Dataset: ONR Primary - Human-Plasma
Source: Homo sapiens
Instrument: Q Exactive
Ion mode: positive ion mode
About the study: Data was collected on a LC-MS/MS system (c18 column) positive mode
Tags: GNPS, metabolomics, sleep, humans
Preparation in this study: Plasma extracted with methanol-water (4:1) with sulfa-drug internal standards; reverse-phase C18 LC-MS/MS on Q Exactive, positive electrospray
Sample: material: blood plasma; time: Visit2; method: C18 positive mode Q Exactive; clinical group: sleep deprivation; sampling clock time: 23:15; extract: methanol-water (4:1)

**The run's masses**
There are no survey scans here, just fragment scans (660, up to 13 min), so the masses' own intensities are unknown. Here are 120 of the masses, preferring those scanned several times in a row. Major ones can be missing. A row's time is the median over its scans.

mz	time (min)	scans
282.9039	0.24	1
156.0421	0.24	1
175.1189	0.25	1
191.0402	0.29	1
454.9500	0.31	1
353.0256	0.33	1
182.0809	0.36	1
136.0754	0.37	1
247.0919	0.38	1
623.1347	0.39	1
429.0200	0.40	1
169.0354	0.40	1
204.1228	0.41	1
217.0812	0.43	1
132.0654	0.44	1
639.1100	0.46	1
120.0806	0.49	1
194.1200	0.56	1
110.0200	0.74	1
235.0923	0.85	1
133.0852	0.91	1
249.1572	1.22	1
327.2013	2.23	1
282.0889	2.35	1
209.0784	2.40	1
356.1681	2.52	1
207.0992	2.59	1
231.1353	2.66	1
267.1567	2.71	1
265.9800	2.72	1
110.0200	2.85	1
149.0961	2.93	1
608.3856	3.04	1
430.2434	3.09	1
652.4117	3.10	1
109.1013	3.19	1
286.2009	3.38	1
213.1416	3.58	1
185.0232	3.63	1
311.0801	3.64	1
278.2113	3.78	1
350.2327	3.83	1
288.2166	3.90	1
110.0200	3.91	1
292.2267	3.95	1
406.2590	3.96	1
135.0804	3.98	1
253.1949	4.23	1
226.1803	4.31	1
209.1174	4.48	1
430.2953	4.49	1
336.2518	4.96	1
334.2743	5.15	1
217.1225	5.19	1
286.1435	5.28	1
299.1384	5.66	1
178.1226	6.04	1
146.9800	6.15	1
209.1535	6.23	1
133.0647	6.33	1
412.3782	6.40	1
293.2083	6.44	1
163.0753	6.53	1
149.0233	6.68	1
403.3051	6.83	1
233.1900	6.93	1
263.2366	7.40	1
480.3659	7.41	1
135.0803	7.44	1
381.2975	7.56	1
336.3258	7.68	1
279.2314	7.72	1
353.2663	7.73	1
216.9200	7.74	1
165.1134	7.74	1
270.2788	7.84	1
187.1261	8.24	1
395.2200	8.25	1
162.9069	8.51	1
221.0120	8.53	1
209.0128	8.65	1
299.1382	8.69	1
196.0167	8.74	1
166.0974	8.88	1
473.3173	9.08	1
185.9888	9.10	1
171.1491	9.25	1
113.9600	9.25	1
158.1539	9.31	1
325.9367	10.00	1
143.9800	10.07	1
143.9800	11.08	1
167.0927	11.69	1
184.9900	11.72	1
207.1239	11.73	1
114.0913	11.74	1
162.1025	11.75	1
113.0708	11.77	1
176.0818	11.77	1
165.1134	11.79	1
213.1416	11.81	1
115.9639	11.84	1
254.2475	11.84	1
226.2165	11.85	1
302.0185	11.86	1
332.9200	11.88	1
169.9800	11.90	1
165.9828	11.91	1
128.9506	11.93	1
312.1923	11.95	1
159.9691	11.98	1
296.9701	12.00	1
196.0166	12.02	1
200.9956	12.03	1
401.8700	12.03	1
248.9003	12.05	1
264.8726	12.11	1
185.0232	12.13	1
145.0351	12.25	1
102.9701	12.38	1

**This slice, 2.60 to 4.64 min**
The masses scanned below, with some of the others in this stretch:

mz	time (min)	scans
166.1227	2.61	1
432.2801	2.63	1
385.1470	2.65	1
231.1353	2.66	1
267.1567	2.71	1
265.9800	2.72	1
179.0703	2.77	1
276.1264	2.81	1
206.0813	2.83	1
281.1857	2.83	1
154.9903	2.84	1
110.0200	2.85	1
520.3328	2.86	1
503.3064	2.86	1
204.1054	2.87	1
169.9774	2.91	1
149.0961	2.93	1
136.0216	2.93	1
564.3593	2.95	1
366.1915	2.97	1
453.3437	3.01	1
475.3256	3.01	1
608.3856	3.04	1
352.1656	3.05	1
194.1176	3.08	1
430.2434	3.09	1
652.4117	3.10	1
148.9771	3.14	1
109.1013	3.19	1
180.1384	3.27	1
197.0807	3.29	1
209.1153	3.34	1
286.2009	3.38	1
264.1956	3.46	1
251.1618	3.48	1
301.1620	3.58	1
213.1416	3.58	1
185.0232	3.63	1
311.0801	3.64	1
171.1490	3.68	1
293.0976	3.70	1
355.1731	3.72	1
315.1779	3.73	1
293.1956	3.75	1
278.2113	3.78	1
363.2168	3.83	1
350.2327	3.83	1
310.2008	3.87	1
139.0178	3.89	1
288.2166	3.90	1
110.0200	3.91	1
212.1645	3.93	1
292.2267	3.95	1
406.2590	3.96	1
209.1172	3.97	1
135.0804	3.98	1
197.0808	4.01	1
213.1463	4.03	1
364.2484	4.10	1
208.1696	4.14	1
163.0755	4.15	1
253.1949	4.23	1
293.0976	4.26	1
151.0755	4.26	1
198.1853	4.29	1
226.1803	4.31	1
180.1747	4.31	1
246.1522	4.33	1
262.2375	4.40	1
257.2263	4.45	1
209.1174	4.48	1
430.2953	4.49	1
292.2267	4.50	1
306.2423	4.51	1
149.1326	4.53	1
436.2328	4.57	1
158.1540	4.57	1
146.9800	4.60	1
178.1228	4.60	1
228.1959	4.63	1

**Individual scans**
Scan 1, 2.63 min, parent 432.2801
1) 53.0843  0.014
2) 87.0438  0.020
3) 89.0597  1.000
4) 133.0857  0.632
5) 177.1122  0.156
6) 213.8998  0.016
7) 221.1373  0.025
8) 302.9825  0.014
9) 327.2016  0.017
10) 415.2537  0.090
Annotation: [M+NH4]+ of C18H38O10, probably Nonaethylene glycol, OCCOCCOCCOCCOCCOCCOCCOCCOCCO. Likely class: Organooxygen compounds.
Chance of each structure for C18H38O10 [M+NH4]+:
- Nonaethylene glycol, OCCOCCOCCOCCOCCOCCOCCOCCOCCO 0.88
- not listed 0.12
Peak formulas, by exact mass:
- 89.0597 C4H9O2+
- 133.0857 C6H13O3+
- 177.1122 C8H17O4+
- 415.2537 C18H39O10+

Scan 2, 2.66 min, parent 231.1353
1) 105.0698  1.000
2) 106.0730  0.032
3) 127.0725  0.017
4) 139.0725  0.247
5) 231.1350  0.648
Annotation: Tentatively 2-N-[(2-methylphenyl)methyl]-1,3,5-triazine-2,4,6-triamine, Cc1ccccc1CNc1nc(N)nc(N)n1 (C11H14N6, [M+H]+). Likely class: Benzene and substituted derivatives.
Chance of each structure for C11H14N6 [M+H]+:
- 2-N-[(2-methylphenyl)methyl]-1,3,5-triazine-2,4,6-triamine, Cc1ccccc1CNc1nc(N)nc(N)n1 0.51
- 2-N-[(4-methylphenyl)methyl]-1,3,5-triazine-2,4,6-triamine, Cc1ccc(CNc2nc(N)nc(N)n2)cc1 0.04
- not listed 0.45

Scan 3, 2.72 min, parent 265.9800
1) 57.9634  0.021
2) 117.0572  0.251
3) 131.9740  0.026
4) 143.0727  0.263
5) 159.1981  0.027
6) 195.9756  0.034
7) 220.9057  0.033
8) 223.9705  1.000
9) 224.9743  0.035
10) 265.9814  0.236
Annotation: Likely formula C11H8BrNO2 ([M+H]+, ion C11H9BrNO2+).
Peak formulas, by exact mass:
- 117.0572 C8H7N+•
- 143.0727 C10H9N+•
- 223.9705 C9H7BrNO+
- 265.9814 C11H9BrNO2+ (precursor)

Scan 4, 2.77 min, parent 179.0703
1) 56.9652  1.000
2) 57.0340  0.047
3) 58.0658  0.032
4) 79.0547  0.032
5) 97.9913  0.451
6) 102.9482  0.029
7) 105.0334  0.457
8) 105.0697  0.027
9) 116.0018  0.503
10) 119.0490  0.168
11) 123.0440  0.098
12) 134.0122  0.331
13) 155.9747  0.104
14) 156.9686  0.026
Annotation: Best ion formula, uncertain: C10H11O3+. This spectrum alone may not be enough to confirm it. Some main peaks are unassigned, so the spectrum may be mixed.

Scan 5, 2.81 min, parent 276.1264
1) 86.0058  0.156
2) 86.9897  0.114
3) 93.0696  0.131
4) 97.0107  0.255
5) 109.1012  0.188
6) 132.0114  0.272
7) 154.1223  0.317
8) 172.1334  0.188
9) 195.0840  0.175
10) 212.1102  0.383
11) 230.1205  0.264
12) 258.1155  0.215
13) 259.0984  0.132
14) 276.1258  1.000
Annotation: Tentatively 2-(7-carboxyheptyl)-1,3-thiazolidine-4-carboxylic acid, O=C(O)CCCCCCCC1NC(C(=O)O)CS1 (C12H21NO4S, [M+H]+). Likely class: Carboxylic acids and derivatives.
Chance of each structure for C12H21NO4S [M+H]+:
- 2-(7-carboxyheptyl)-1,3-thiazolidine-4-carboxylic acid, O=C(O)CCCCCCCC1NC(C(=O)O)CS1 0.68
- not listed 0.32
Peak formulas, by exact mass:
- 86.0058 C3H4NS+
- 86.9897 C3H3OS+
- 93.0696 C7H9+
- 97.0107 C5H5S+
- 109.1012 C8H13+
- 132.0114 C4H6NO2S+
- 154.1223 C9H16NO+
- 172.1334 C9H18NO2+
- 195.0840 C11H15OS+
- 212.1102 C11H18NOS+
- 230.1205 C11H20NO2S+
- 258.1155 C12H20NO3S+
- 259.0984 C12H19O4S+
- 276.1258 C12H22NO4S+ (precursor)

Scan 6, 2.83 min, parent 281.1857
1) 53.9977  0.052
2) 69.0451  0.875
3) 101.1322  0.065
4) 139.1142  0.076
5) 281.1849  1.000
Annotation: Likely formula C15H24N2O3 ([M+H]+, ion C15H25N2O3+).
Peak formulas, by exact mass:
- 53.9977 C2NO+
- 69.0451 C3H5N2+
- 101.1322 C7H17+
- 281.1849 C15H25N2O3+ (precursor)

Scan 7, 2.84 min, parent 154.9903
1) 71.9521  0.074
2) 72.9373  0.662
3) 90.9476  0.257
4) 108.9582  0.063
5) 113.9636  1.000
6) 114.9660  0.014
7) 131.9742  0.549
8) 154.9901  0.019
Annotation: Reads as inorganic or metal-containing ion.

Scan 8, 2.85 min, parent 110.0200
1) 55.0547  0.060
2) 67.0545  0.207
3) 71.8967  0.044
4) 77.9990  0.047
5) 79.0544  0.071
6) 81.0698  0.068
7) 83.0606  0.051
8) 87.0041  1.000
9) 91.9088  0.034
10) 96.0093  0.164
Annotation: No annotation.

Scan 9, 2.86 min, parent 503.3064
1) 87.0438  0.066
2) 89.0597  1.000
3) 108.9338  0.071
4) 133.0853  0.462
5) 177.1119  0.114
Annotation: [M+H]+ of C22H46O12, probably undecaethylene glycol, OCCOCCOCCOCCOCCOCCOCCOCCOCCOCCOCCO. Likely class: Organooxygen compounds.
Chance of each structure for C22H46O12 [M+H]+:
- undecaethylene glycol, OCCOCCOCCOCCOCCOCCOCCOCCOCCOCCOCCO 0.86
- not listed 0.14
Peak formulas, by exact mass:
- 87.0438 C4H7O2+
- 89.0597 C4H9O2+
- 133.0853 C6H13O3+
- 177.1119 C8H17O4+

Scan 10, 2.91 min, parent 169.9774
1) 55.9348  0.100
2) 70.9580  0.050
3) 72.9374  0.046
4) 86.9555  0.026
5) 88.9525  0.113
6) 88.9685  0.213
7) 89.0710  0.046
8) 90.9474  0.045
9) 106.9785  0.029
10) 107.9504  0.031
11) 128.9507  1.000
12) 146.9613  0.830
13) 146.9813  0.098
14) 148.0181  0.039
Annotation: Reads as inorganic or metal-containing ion.

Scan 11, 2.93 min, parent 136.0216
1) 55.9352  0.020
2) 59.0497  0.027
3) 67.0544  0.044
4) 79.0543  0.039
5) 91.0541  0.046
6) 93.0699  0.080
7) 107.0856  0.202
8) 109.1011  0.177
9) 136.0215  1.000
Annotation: Not annotated.

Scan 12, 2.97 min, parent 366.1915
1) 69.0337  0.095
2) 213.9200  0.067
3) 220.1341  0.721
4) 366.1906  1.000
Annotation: Best ion formula, uncertain: C19H28NO6+. A better scan would help confirm this.
Peak formulas, by exact mass:
- 69.0337 C4H5O+
- 220.1341 C13H18NO2+
- 366.1906 C19H28NO6+ (precursor)

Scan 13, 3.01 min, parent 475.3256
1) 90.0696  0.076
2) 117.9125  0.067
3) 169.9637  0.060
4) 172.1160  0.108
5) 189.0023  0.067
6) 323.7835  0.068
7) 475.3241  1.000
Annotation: Composition C24H44N4NaO4+; not identified further. Another ion of the same compound would help confirm this.

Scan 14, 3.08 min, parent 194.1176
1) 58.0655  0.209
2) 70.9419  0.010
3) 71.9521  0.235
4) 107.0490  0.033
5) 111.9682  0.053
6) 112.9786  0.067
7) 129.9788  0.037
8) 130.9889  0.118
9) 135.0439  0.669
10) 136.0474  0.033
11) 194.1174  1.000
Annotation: Likely formula C11H16NO2 ([M]+, ion C11H16NO2+).
Chance of each structure for C11H16NO2 [M]+:
- (4-carboxyphenyl)methyl-trimethylazanium, C[N+](C)(C)Cc1ccc(C(=O)O)cc1 0.48
- (3-carboxyphenyl)methyl-trimethylazanium, C[N+](C)(C)Cc1cccc(C(=O)O)c1 0.03
- not listed 0.49
Peak formulas, by exact mass:
- 58.0655 C3H8N+
- 107.0490 C7H7O+
- 135.0439 C8H7O2+
- 194.1174 C11H16NO2+ (precursor)

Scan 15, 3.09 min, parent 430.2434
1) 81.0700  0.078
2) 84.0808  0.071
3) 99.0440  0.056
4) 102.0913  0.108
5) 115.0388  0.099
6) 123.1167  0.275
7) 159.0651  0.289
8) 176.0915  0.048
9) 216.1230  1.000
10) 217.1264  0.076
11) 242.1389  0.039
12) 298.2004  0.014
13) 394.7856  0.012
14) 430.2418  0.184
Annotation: [M+H]+ of C21H35NO8, probably COC(=O)CCC(=O)OCCN1C(C)(C)CC(OC(=O)CCC(=O)OC)CC1(C)C. Likely class: Carboxylic acids and derivatives.
Chance of each structure for C21H35NO8 [M+H]+:
- COC(=O)CCC(=O)OCCN1C(C)(C)CC(OC(=O)CCC(=O)OC)CC1(C)C 0.78
- not listed 0.22
Peak formulas, by exact mass:
- 81.0700 C6H9+
- 84.0808 C5H10N+ tetrahydropyridinium (piperidine type)
- 99.0440 C5H7O2+
- 102.0913 C5H12NO+
- 115.0388 C5H7O3+
- 123.1167 C9H15+
- 159.0651 C7H11O4+
- 176.0915 C7H14NO4+
- 216.1230 C10H18NO4+
- 430.2418 C21H36NO8+ (precursor)

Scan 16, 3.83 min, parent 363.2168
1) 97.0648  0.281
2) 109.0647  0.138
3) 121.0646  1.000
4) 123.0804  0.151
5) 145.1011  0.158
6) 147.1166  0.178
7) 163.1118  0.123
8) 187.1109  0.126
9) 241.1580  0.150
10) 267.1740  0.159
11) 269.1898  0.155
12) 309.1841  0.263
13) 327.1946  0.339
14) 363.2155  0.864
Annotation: Neutral formula C21H30O5 ([M+H]+); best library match Hydrocortisone, SMILES CC12CCC(=O)C=C1CCC1C2C(O)CC2(C)C1CCC2(O)C(=O)CO. Belongs to Lipids and lipid-like molecules / Steroids and steroid derivatives.
Peak formulas, by exact mass:
- 97.0648 C6H9O+
- 109.0647 C7H9O+
- 121.0646 C8H9O+
- 123.0804 C8H11O+
- 145.1011 C11H13+
- 147.1166 C11H15+
- 163.1118 C11H15O+
- 187.1109 C13H15O+
- 241.1580 C17H21O+
- 267.1740 C19H23O+
- 269.1898 C19H25O+
- 309.1841 C21H25O2+
- 327.1946 C21H27O3+
- 363.2155 C21H31O5+ (precursor)

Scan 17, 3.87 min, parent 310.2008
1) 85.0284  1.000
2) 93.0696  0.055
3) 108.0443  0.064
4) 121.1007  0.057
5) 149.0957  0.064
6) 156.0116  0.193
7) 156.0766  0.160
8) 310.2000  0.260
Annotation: Composition C17H28NO4+; not identified further. Likely class: Fatty Acyls.
Peak formulas, by exact mass:
- 85.0284 C4H5O2+
- 93.0696 C7H9+
- 108.0443 C6H6NO+
- 121.1007 C9H13+
- 149.0957 C10H13O+
- 310.2000 C17H28NO4+ (precursor)

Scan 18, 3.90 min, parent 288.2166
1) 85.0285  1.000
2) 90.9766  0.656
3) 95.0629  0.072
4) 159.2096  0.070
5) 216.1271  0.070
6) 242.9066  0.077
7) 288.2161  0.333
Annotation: Composition C15H30NO4+; not identified further. Likely class: Fatty Acyls.
Peak formulas, by exact mass:
- 85.0285 C4H5O2+
- 288.2161 C15H30NO4+ (precursor)

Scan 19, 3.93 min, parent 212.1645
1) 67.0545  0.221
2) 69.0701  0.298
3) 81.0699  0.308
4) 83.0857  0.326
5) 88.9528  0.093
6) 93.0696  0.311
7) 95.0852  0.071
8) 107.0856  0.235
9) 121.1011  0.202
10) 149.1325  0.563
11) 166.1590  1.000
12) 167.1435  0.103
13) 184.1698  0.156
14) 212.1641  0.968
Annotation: Composition C12H22NO2+; not identified further.
Peak formulas, by exact mass:
- 67.0545 C5H7+
- 69.0701 C5H9+
- 81.0699 C6H9+
- 83.0857 C6H11+
- 93.0696 C7H9+
- 95.0852 C7H11+
- 107.0856 C8H11+
- 121.1011 C9H13+
- 149.1325 C11H17+
- 166.1590 C11H20N+
- 167.1435 C11H19O+
- 184.1698 C11H22NO+
- 212.1641 C12H22NO2+ (precursor)

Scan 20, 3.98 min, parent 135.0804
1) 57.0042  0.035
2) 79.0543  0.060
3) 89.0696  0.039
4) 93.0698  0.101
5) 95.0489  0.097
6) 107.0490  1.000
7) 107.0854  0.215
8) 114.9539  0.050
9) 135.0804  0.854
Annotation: Composition C9H11O+; not identified further. Likely class: Phenol ethers.
Peak formulas, by exact mass:
- 79.0543 C6H7+
- 93.0698 C7H9+
- 95.0489 C6H7O+
- 107.0490 C7H7O+
- 107.0854 C8H11+
- 135.0804 C9H11O+ (precursor)

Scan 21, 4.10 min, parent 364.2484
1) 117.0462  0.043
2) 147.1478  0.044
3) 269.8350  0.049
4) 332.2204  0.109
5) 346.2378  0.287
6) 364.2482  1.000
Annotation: Composition C21H34NO4+; not identified further.
Chance of each structure for C21H33NO4 [M+H]+:
- Cardiopetalidine, CCN1CC2(C)CCC(O)C34C5CC6CCC(O)(C5C6O)C(O)(CC23)C14 0.12
- COc1cc2c(cc1OCCCO)CCN1CC(CC(C)C)C(O)CC21 0.06
- CCN1CC2(C)CCC(O)C34C1C(CC23)C1(O)CC2(OC)CC4C21CO 0.06
- CCN1CC2(C)CCC(O)C34C5CC6C(O)CC(O)(C(CC23)C14)C5C6O 0.04
- not listed 0.72
Peak formulas, by exact mass:
- 332.2204 C20H30NO3+
- 346.2378 C21H32NO3+
- 364.2482 C21H34NO4+ (precursor)

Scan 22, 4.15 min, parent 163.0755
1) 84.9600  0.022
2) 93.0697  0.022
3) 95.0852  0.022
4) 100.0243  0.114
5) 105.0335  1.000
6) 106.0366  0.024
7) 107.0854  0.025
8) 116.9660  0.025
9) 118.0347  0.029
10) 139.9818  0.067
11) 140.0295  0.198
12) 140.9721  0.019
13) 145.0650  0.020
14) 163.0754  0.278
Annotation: Composition C10H11O2+; not identified further.
Chance of each structure:
- 3-hydroxypropyl benzoate, O=C(OCCCO)c1ccccc1 as [M+H-H2O]+ 0.05
- Benzoylacetone, CC(=O)CC(=O)c1ccccc1 as [M+H]+ 0.05
- Allyl benzoate, C=CCOC(=O)c1ccccc1 as [M+H]+ 0.04
- not listed 0.86
Peak formulas, by exact mass:
- 105.0335 C7H5O+
- 163.0754 C10H11O2+ (precursor)

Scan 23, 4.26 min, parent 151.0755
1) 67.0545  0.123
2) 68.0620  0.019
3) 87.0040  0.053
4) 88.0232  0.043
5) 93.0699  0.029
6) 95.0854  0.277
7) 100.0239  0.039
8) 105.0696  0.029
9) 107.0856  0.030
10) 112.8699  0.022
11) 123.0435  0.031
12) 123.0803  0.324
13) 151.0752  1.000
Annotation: Composition C9H11O2+; not identified further.
Peak formulas, by exact mass:
- 67.0545 C5H7+
- 93.0699 C7H9+
- 95.0854 C7H11+
- 105.0696 C8H9+
- 107.0856 C8H11+
- 123.0435 C7H7O2+
- 123.0803 C8H11O+
- 151.0752 C9H11O2+ (precursor)

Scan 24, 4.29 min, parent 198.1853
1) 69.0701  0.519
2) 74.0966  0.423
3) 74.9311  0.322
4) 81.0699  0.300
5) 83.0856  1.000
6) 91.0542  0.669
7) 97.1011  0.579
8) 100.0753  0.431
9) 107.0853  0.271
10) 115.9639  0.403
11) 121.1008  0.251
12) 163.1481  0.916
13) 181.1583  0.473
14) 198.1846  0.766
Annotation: Composition C12H24NO+; not identified further. Likely class: Fatty Acyls.
Chance of each structure for C12H25NO2 [M+H-H2O]+:
- 3-hydroxydodecanamide, CCCCCCCCCC(O)CC(N)=O 0.07
- CCCCCCC(O)CCCCC(N)=O (in silico) 0.03
- not listed 0.90
Peak formulas, by exact mass:
- 69.0701 C5H9+
- 74.0966 C4H12N+
- 81.0699 C6H9+
- 83.0856 C6H11+
- 91.0542 C7H7+
- 97.1011 C7H13+
- 100.0753 C5H10NO+
- 107.0853 C8H11+
- 121.1008 C9H13+
- 163.1481 C12H19+
- 181.1583 C12H21O+
- 198.1846 C12H24NO+ (precursor)

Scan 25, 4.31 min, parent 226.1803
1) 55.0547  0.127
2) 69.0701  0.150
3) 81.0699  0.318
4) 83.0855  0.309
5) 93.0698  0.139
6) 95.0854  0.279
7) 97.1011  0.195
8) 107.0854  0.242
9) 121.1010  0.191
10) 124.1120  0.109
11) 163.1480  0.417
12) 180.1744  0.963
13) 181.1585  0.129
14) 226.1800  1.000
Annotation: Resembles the [M+H-H2O]+ spectrum of FA 13:1;O2 (m/z 227.1642); the precursor differs by +HN -O. Ion formula C13H24NO2+. Most simply O replaced by NH (such as acid to amide), position undetermined. The link is tentative.
Peak formulas, by exact mass:
- 55.0547 C4H7+
- 69.0701 C5H9+
- 81.0699 C6H9+
- 83.0855 C6H11+
- 93.0698 C7H9+
- 95.0854 C7H11+
- 97.1011 C7H13+
- 107.0854 C8H11+
- 121.1010 C9H13+
- 124.1120 C8H14N+
- 163.1480 C12H19+
- 180.1744 C12H22N+
- 181.1585 C12H21O+
- 226.1800 C13H24NO2+ (precursor)

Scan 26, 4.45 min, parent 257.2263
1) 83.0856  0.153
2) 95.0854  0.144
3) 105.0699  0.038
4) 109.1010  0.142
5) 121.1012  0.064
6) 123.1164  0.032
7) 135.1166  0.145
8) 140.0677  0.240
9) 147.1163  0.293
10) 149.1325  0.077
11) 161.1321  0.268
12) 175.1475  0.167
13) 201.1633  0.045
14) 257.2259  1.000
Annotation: Composition C19H29+; not identified further.
Chance of each structure:
- Androstane-3,17-diol, CC12CCC3C(CCC4CC(O)CCC43C)C1CCC2O as [M+H-2H2O]+ 0.16
- CC12CCCC1C1CC=C3CC(O)CCC3(C)C1CC2 as [M+H-H2O]+ 0.09
- CC12CCCC=C1CCC1C2CCC2(C)C(O)CCC12 as [M+H-H2O]+ 0.09
- not listed 0.66
Peak formulas, by exact mass:
- 83.0856 C6H11+
- 95.0854 C7H11+
- 105.0699 C8H9+
- 109.1010 C8H13+
- 121.1012 C9H13+
- 123.1164 C9H15+
- 135.1166 C10H15+
- 147.1163 C11H15+
- 149.1325 C11H17+
- 161.1321 C12H17+
- 175.1475 C13H19+
- 201.1633 C15H21+
- 257.2259 C19H29+ (precursor)

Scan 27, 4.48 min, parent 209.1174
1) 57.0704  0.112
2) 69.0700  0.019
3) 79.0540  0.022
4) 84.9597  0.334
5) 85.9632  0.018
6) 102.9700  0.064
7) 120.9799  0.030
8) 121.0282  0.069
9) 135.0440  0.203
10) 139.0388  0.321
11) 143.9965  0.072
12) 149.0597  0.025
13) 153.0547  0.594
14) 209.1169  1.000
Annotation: Composition C12H17O3+; not identified further.
Chance of each structure for C12H16O3 [M+H]+:
- 1-(2,4-dihydroxyphenyl)-3-methylpentan-1-one, CCC(C)CC(=O)c1ccc(O)cc1O 0.11
- 1-(2,4-dihydroxyphenyl)-3,3-dimethylbutan-1-one, CC(C)(C)CC(=O)c1ccc(O)cc1O 0.03
- not listed 0.86
Peak formulas, by exact mass:
- 57.0704 C4H9+
- 121.0282 C7H5O2+
- 135.0440 C8H7O2+
- 139.0388 C7H7O3+
- 149.0597 C9H9O2+
- 153.0547 C8H9O3+
- 209.1169 C12H17O3+ (precursor)

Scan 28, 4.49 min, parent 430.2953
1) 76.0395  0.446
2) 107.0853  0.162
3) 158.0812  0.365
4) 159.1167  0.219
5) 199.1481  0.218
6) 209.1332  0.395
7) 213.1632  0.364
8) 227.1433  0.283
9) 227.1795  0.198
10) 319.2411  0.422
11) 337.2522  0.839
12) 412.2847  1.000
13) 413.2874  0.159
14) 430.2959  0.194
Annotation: [M+H-2H2O]+, C26H43NO6, CC(CCC(=O)NCC(=O)O)C1CCC2C3C(O)CC4CC(O)CCC4(C)C3CC(O)C12C, glycocholic acid [level 2]. Class: Steroids and steroid derivatives.
Peak formulas, by exact mass:
- 76.0395 C2H6NO2+
- 107.0853 C8H11+
- 158.0812 C7H12NO3+
- 159.1167 C12H15+
- 199.1481 C15H19+
- 209.1332 C16H17+
- 213.1632 C16H21+
- 227.1433 C16H19O+
- 227.1795 C17H23+
- 319.2411 C24H31+
- 337.2522 C24H33O+
- 412.2847 C26H38NO3+
- 430.2959 C26H40NO4+ (precursor)

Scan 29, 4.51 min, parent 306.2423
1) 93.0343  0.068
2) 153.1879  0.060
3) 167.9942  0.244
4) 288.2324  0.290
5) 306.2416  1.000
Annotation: Composition C19H32NO2+; not identified further.
Peak formulas, by exact mass:
- 93.0343 C6H5O+
- 288.2324 C19H30NO+
- 306.2416 C19H32NO2+ (precursor)

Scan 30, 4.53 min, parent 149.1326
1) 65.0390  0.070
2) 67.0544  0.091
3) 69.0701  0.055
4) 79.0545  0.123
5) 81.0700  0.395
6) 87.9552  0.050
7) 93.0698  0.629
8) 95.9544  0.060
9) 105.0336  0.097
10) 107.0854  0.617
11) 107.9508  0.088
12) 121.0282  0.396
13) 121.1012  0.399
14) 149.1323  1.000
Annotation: Composition C11H17+; not identified further.
Peak formulas, by exact mass:
- 65.0390 C5H5+
- 67.0544 C5H7+
- 69.0701 C5H9+
- 79.0545 C6H7+
- 81.0700 C6H9+
- 93.0698 C7H9+
- 107.0854 C8H11+
- 121.1012 C9H13+
- 149.1323 C11H17+ (precursor)

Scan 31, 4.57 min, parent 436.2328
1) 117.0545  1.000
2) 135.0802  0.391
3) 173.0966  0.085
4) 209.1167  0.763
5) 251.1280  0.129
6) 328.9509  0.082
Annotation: Likely formula C23H30O7 ([M+NH4]+, ion C23H34NO7+). Likely class: Benzene and substituted derivatives.
Chance of each structure for C23H30O7 [M+NH4]+:
- CC(=O)OCC(O)COc1ccc(C(C)(C)c2ccc(OCC(O)CO)cc2)cc1 (in silico) 0.20
- CC(=O)OC(CO)COc1ccc(C(C)(C)c2ccc(OCC(O)CO)cc2)cc1 (in silico) 0.04
- not listed 0.76
Peak formulas, by exact mass:
- 117.0545 C5H9O3+
- 135.0802 C9H11O+
- 173.0966 C12H13O+
- 209.1167 C12H17O3+
- 251.1280 C14H19O4+

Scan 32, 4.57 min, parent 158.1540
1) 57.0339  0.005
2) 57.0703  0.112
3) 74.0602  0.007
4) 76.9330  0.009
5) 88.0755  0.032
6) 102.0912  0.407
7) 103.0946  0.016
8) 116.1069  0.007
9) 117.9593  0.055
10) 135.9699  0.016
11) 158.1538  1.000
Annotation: Likely formula C9H19NO ([M+H]+, ion C9H20NO+).
Peak formulas, by exact mass:
- 57.0703 C4H9+
- 88.0755 C4H10NO+
- 102.0912 C5H12NO+
- 158.1538 C9H20NO+ (precursor)

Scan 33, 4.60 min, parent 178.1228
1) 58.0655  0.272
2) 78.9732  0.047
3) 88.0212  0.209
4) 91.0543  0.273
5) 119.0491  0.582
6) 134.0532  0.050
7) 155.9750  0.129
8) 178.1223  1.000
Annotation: Composition C11H16NO+; not identified further.
Chance of each structure for C11H16NO [M]+:
- (3-formylphenyl)methyl-trimethylazanium, C[N+](C)(C)Cc1cccc(C=O)c1 0.34
- (2-formylphenyl)methyl-trimethylazanium, C[N+](C)(C)Cc1ccccc1C=O 0.27
- trimethyl(phenacyl)azanium, C[N+](C)(C)CC(=O)c1ccccc1 0.16
- (4-formylphenyl)methyl-trimethylazanium, C[N+](C)(C)Cc1ccc(C=O)cc1 0.04
- not listed 0.19
Peak formulas, by exact mass:
- 58.0655 C3H8N+
- 91.0543 C7H7+
- 119.0491 C8H7O+
- 178.1223 C11H16NO+ (precursor)

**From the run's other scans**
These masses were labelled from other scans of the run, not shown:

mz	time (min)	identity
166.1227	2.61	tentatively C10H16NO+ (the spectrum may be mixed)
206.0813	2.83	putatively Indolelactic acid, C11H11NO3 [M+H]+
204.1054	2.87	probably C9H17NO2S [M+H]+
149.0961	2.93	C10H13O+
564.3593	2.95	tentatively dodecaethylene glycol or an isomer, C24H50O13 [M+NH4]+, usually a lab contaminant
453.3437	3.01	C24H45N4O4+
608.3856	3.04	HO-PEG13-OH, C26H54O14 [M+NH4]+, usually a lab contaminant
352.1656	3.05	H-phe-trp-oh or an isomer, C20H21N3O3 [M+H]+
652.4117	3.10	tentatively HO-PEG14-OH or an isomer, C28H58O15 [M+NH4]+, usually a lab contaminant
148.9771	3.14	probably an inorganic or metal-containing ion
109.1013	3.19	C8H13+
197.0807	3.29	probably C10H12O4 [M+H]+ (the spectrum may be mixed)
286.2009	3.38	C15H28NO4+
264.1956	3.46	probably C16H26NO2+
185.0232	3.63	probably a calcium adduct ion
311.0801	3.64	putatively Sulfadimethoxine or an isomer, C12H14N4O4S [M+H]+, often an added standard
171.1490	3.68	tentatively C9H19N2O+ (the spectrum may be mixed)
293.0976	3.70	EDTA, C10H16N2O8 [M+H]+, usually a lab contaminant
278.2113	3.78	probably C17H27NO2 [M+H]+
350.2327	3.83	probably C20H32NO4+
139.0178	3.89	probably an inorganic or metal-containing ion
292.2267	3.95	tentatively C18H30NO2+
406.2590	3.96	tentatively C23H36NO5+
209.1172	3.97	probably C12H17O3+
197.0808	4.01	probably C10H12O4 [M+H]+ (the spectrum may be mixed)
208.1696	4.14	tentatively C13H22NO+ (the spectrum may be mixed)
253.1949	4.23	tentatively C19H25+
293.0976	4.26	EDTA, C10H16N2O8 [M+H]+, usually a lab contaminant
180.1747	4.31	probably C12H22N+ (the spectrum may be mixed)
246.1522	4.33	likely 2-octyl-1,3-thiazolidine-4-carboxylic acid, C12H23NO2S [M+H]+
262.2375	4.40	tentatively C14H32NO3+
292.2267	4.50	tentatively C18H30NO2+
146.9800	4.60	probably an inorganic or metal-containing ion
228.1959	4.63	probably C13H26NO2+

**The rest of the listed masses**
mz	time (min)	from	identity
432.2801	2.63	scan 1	likely Nonaethylene glycol, C18H38O10 [M+NH4]+, usually a lab contaminant
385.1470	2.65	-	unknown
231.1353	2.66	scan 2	tentatively 2-N-[(2-methylphenyl)methyl]-1,3,5-triazine-2,4,6-triamine, C11H14N6 [M+H]+
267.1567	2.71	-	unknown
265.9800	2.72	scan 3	probably C11H8BrNO2 [M+H]+
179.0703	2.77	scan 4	tentatively C10H11O3+ (the spectrum may be mixed)
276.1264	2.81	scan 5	tentatively 2-(7-carboxyheptyl)-1,3-thiazolidine-4-carboxylic acid, C12H21NO4S [M+H]+
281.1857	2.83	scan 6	probably C15H24N2O3 [M+H]+
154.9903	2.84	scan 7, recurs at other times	probably an inorganic or metal-containing ion (perhaps background, or a peak's tail)
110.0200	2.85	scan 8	unknown
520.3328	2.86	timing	probably [M+NH4]+ of the molecule that gives 503.3064 (likely undecaethylene glycol), usually a lab contaminant
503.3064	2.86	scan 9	likely undecaethylene glycol, C22H46O12 [M+H]+, usually a lab contaminant
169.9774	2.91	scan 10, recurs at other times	probably an inorganic or metal-containing ion (perhaps background, or a peak's tail)
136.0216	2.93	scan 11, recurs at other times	unknown (perhaps background, or a peak's tail)
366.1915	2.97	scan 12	tentatively C19H28NO6+
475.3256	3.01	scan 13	probably C24H44N4NaO4+
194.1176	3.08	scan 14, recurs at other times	probably C11H16NO2 [M]+ (perhaps background, or a peak's tail)
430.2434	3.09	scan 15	likely COC(=O)CCC(=O)OCCN1C(C)(C)CC(OC(=O)CCC(=O)OC)CC1(C)C, C21H35NO8 [M+H]+, usually a lab contaminant
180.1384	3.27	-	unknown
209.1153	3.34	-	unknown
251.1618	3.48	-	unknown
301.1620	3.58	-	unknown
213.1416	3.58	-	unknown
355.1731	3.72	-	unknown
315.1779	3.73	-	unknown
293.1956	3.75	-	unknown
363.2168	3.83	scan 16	putatively Hydrocortisone, C21H30O5 [M+H]+
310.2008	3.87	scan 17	C17H28NO4+
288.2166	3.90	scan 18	C15H30NO4+
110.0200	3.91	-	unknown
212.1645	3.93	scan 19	C12H22NO2+
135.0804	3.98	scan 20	C9H11O+
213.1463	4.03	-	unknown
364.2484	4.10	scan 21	C21H34NO4+
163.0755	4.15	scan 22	C10H11O2+
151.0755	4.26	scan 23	C9H11O2+
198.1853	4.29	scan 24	C12H24NO+
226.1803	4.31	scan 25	C13H24NO2+
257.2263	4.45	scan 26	C19H29+
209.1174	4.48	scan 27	C12H17O3+
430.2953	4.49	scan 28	putatively glycocholic acid, C26H43NO6 [M+H-2H2O]+
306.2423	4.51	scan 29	C19H32NO2+
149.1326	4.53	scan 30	C11H17+
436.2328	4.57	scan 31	probably C23H30O7 [M+NH4]+
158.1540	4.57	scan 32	probably C9H19NO [M+H]+
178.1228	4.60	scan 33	C11H16NO+

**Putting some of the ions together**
- At 2.86 min, 2 masses probably come from one molecule, likely undecaethylene glycol (C22H46O12), usually a lab contaminant: 503.3064 [M+H]+ and 520.3328 [M+NH4]+.